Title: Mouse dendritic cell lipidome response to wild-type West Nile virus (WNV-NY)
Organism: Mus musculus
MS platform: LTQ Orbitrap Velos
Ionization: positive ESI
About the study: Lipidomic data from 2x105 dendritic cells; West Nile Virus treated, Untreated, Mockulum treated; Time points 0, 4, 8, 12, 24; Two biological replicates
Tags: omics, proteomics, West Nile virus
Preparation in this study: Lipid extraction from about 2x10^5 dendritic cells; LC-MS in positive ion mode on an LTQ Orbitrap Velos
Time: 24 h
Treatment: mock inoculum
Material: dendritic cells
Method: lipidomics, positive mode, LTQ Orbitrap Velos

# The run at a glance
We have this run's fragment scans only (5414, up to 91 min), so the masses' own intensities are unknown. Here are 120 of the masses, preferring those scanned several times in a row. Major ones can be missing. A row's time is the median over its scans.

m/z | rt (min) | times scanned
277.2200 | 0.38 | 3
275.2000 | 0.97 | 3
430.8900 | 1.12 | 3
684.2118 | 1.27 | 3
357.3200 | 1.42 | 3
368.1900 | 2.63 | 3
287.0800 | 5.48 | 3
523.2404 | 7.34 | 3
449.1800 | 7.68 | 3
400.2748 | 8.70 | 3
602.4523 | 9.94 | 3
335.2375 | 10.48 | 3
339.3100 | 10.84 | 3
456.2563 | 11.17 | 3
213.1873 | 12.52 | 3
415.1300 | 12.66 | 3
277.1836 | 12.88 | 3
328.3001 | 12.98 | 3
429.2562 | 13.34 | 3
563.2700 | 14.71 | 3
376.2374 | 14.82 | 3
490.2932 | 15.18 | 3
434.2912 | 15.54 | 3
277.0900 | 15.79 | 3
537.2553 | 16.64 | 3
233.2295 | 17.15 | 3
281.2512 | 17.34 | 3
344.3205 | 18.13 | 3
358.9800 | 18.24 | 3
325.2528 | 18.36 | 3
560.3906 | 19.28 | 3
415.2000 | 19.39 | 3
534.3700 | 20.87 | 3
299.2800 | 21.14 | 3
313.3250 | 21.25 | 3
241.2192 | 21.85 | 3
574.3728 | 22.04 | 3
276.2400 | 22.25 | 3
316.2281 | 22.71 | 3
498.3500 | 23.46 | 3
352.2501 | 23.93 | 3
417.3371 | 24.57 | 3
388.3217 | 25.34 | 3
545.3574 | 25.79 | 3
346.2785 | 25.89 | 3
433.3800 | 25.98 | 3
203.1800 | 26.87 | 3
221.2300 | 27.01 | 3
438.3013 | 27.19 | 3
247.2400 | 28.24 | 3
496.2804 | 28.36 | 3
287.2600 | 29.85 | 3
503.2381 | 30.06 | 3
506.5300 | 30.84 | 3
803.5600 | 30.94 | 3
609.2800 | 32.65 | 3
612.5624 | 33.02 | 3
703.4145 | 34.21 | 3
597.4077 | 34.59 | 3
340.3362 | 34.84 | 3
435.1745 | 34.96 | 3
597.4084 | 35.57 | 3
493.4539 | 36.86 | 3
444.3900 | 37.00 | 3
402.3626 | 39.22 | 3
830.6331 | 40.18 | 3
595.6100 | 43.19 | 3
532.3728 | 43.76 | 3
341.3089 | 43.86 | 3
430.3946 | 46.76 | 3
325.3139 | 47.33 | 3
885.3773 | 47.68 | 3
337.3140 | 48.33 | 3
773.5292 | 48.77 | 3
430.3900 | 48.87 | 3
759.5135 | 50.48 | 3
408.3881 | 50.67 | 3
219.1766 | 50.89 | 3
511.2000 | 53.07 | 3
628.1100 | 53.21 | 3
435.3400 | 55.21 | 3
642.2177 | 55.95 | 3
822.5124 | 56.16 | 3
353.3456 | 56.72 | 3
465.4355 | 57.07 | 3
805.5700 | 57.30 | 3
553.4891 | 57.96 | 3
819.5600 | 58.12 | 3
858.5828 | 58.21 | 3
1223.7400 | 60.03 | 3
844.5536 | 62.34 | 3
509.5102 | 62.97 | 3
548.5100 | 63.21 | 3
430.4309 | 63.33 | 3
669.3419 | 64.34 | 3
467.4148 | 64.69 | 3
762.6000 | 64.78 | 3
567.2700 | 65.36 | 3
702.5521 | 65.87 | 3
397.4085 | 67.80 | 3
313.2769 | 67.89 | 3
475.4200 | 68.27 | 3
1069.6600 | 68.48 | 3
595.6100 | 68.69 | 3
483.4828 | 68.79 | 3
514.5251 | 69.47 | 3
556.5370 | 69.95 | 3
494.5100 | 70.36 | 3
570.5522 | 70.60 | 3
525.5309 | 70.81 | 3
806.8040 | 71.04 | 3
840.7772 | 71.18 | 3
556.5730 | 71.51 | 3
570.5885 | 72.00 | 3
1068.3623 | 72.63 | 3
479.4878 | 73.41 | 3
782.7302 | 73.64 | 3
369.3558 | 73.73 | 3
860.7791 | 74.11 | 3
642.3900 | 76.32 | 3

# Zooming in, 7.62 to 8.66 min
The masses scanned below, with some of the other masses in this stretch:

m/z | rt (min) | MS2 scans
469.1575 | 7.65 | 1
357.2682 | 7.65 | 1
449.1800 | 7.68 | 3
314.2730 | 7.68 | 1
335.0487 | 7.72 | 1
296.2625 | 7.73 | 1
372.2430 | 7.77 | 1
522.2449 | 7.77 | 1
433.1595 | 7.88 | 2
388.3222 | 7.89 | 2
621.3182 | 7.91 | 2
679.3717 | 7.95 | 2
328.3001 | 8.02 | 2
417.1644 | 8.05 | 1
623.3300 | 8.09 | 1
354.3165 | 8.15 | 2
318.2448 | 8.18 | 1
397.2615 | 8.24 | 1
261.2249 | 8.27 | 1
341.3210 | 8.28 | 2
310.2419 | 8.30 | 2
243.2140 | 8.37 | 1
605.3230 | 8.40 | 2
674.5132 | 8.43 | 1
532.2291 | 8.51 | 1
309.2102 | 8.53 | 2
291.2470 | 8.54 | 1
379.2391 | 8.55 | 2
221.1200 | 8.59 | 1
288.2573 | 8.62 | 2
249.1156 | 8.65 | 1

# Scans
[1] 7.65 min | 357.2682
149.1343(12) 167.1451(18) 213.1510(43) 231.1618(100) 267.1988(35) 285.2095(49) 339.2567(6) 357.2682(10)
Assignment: Tentative formulas, best first: C20H37O5+, score 0.72. If right, neutral C20H36O5, [M+H]+. Under C20H37O5+: assigned product ions: 339.2567 C20H35O4+, 285.2095 C16H29O4+, 267.1988 C16H27O3+, 231.1618 C12H23O4+, 213.1510 C12H21O3+, 167.1451 C11H19O+, 149.1343 C11H17+.

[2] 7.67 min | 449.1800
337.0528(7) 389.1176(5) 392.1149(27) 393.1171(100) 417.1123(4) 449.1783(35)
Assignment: Tentative formulas, best first: C30H25O4+, score 0.10. Neutral losses: C4H8 to 393.1171.

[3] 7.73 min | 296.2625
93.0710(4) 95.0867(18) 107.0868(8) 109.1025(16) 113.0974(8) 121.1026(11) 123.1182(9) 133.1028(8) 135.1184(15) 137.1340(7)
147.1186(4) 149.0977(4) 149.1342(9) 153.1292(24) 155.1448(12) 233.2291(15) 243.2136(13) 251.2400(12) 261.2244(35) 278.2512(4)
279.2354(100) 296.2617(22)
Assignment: Ion formula probably C18H34NO2+. This scan alone may not settle the call.
Peak assignments:
  m/z 296.2617 C18H34NO2+ precursor
  m/z 279.2354 C18H31O2+
  m/z 278.2512 C18H32NO+
  m/z 261.2244 C18H29O+
  m/z 251.2400 C17H31O+
  m/z 243.2136 C18H27+
  m/z 233.2291 C17H29+
  m/z 155.1448 C10H19O+
  m/z 153.1292 C10H17O+
  m/z 149.1342 C11H17+
  m/z 149.0977 C10H13O+
  m/z 147.1186 C11H15+
  m/z 137.1340 C10H17+
  m/z 135.1184 C10H15+
  m/z 133.1028 C10H13+
  m/z 123.1182 C9H15+
  m/z 121.1026 C9H13+
  m/z 113.0974 C7H13O+
  m/z 109.1025 C8H13+
  m/z 107.0868 C8H11+
  m/z 95.0867 C7H11+
  m/z 93.0710 C7H9+

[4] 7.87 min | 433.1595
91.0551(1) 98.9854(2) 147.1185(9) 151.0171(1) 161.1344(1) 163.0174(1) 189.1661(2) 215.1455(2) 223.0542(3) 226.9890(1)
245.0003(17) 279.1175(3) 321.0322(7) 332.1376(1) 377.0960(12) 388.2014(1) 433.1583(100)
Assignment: Low-mass fragments fit 161.1344 C12H17+, 147.1185 C11H15+.

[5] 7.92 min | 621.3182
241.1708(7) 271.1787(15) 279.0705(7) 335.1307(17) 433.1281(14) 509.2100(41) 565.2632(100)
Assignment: Ion formula C33H51O7P2+; adduct and structure open. This scan alone may not settle the call.

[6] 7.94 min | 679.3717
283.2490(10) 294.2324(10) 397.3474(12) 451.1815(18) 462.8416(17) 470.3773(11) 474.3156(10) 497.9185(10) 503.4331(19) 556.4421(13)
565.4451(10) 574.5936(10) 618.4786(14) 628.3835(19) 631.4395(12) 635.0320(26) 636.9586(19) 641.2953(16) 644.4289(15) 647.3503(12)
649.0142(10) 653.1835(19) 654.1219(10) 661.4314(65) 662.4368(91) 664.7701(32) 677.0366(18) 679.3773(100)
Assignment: Ion formula probably C34H56NaO12+. Much of the strong signal is not assigned to this ion.

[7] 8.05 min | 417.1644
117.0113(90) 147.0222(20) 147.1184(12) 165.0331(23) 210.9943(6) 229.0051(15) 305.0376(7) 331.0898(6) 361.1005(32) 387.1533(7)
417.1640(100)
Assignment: [M+H]+ of C19H30O6P2; a weak lead is CC(C)(C)c1ccc(OP2OCC3(COP(O)OC3)CO2)c(C(C)(C)C)c1 or something close to it.
Chance of each structure for C19H30O6P2 [M+H]+:
  35% CC(C)(C)c1ccc(OP2OCC3(COP(O)OC3)CO2)c(C(C)(C)C)c1
  3% CC(C)(C)c1cccc(C(C)(C)C)c1OP1OCC2(COP(O)OC2)CO1 (in silico)
  62% other
Peak assignments:
  m/z 417.1640 C19H31O6P2+ precursor
  m/z 387.1533 C18H29O5P2+
  m/z 361.1005 C15H23O6P2+
  m/z 331.0898 C14H21O5P2+
  m/z 305.0376 C11H15O6P2+
  m/z 229.0051 C5H11O6P2+
  m/z 210.9943 C5H9O5P2+
  m/z 147.1184 C11H15+
  m/z 147.0222 C5H8O3P+

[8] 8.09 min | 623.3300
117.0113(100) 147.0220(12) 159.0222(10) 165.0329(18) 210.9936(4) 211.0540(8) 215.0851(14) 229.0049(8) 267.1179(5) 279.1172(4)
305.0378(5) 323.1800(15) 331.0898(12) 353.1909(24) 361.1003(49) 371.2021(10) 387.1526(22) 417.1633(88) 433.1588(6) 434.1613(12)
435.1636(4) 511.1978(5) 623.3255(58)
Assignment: Tentative formulas, best first: C33H53O7P2+, score 0.23.

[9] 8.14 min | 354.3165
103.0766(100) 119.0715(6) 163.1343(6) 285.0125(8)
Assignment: Low-mass fragments fit 119.0715 C5H11O3+, 103.0766 C5H11O2+.

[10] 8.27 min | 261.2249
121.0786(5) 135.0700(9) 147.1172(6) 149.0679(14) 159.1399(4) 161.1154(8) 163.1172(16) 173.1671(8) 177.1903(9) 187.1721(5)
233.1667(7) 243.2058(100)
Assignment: Ion formula probably C18H29O+. This scan alone may not settle the call. Much of the strong signal is not assigned to this ion.

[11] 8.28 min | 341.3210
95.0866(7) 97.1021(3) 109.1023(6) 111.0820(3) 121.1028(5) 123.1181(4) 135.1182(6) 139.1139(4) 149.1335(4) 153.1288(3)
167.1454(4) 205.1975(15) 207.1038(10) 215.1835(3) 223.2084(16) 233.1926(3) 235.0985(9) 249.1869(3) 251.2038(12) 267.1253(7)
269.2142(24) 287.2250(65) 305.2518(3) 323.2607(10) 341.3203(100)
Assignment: Low-mass fragments fit 149.1335 C11H17+, 139.1139 C9H15O+, 135.1182 C10H15+, 123.1181 C9H15+, 121.1028 C9H13+, 109.1023 C8H13+, 95.0866 C7H11+.

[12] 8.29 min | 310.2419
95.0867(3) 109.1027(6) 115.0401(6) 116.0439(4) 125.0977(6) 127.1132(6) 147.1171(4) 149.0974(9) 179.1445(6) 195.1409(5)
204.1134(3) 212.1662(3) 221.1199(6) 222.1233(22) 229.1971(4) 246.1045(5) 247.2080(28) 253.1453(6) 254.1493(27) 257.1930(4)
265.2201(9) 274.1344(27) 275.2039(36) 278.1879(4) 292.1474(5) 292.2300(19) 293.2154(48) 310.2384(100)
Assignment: Tentative formulas, best first: C18H32NO3+, score 0.82. Under C18H32NO3+: peaks explained: 293.2154 C18H29O3+, 292.2300 C18H30NO2+, 275.2039 C18H27O2+, 265.2201 C17H29O2+, 257.1930 C18H25O+, 247.2080 C17H27O+, 229.1971 C17H25+, 212.1662 C12H22NO2+, 195.1409 C12H19O2+, 179.1445 C12H19O+, 149.0974 C10H13O+, 127.1132 C8H15O+, 125.0977 C8H13O+, 115.0401 C5H7O3+, 109.1027 C8H13+, 95.0867 C7H11+. Neutral losses: NH3 to 293.2154, CH3NO to 265.2201.

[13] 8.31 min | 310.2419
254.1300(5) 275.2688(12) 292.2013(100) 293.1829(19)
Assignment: Ion formula probably C18H32NO3+. This scan alone may not settle the call.

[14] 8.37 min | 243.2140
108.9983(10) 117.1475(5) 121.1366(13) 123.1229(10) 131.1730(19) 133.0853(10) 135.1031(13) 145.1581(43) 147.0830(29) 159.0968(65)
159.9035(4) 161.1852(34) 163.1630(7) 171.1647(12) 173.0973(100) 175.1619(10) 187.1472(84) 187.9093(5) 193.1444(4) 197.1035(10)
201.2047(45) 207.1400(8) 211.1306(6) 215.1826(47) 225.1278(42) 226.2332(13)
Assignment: Neutral losses: C2H4 to 215.1826, C2H2O to 201.2047.

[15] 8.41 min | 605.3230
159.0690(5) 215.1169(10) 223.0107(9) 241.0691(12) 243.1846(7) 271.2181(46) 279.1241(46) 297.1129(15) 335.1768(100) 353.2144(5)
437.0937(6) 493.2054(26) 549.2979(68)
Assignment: Ion formula C33H51O6P2+; adduct and structure open. This scan alone may not settle the call.

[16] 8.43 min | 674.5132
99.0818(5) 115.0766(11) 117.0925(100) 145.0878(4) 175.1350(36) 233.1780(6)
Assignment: [M+NH4]+ of C33H68O12; best candidate, uncertain: PPG (11), CC(O)COC(C)COC(C)COC(C)COC(C)COC(C)COC(C)COC(C)COC(C)COC(C)COC(C)CO. Class: Organooxygen compounds.
Chance of each structure for C33H68O12 [M+NH4]+:
  70% PPG (11), CC(O)COC(C)COC(C)COC(C)COC(C)COC(C)COC(C)COC(C)COC(C)COC(C)COC(C)CO
  30% other
Peak assignments:
  m/z 233.1780 C12H25O4+
  m/z 175.1350 C9H19O3+
  m/z 145.0878 C7H13O3+
  m/z 117.0925 C6H13O2+
  m/z 115.0766 C6H11O2+
  m/z 99.0818 C6H11O+

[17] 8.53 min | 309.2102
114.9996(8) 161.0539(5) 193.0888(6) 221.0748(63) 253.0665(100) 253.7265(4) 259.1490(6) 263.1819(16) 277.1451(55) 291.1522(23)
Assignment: Ion formula C18H29O4+; adduct and structure open. This scan alone may not settle the call. Much of the strong signal is not assigned to this ion.

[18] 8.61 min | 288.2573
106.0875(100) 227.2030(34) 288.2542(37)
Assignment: [M+H]+ of C16H33NO3; probably Lauryl diethanolamide, CCCCCCCCCCCC(=O)N(CCO)CCO or a near isomer.
Peak assignments:
  m/z 288.2542 C16H34NO3+ precursor
  m/z 227.2030 C14H27O2+
  m/z 106.0875 C4H12NO2+

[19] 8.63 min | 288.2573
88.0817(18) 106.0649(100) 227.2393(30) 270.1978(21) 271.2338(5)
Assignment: Ion formula C16H34NO3+; adduct and structure open. This scan alone may not settle the call.

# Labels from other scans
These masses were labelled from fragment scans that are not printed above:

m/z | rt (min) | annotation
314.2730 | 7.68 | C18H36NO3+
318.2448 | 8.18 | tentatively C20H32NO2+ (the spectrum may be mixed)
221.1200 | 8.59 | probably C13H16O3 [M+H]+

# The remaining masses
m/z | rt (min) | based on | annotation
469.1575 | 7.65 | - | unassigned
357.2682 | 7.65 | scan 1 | unassigned
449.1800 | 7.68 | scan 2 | unassigned
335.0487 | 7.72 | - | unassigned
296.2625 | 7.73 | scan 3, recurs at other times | tentatively C18H34NO2+ (perhaps background, or a peak's tail)
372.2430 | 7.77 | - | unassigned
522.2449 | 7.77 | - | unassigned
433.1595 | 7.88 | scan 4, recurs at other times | unassigned (perhaps background, or a peak's tail)
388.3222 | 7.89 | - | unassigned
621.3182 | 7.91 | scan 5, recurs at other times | probably C33H51O7P2+ (perhaps background, or a peak's tail)
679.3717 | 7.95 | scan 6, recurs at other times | tentatively C34H56NaO12+ (the spectrum may be mixed) (perhaps background, or a peak's tail)
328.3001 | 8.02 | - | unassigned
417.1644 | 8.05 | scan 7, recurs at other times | tentatively CC(C)(C)c1ccc(OP2OCC3(COP(O)OC3)CO2)c(C(C)(C)C)c1 or an isomer, C19H30O6P2 [M+H]+, usually a lab contaminant (perhaps background, or a peak's tail)
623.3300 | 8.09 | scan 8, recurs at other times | unassigned (perhaps background, or a peak's tail)
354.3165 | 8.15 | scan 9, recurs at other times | unassigned (perhaps background, or a peak's tail)
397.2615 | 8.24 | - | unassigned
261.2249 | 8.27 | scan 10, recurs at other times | tentatively C18H29O+ (the spectrum may be mixed) (perhaps background, or a peak's tail)
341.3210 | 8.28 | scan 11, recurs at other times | unassigned (perhaps background, or a peak's tail)
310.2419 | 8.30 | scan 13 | tentatively C18H32NO3+
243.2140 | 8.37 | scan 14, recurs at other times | unassigned (perhaps background, or a peak's tail)
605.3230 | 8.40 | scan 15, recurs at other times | probably C33H51O6P2+ (perhaps background, or a peak's tail)
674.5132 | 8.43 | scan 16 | tentatively PPG (11), C33H68O12 [M+NH4]+, usually a lab contaminant
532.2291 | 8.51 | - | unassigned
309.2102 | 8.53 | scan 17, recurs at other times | probably C18H29O4+ (the spectrum may be mixed) (perhaps background, or a peak's tail)
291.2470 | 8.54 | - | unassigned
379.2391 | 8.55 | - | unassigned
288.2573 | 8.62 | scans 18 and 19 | likely Lauryl diethanolamide or an isomer, C16H33NO3 [M+H]+, usually a lab contaminant
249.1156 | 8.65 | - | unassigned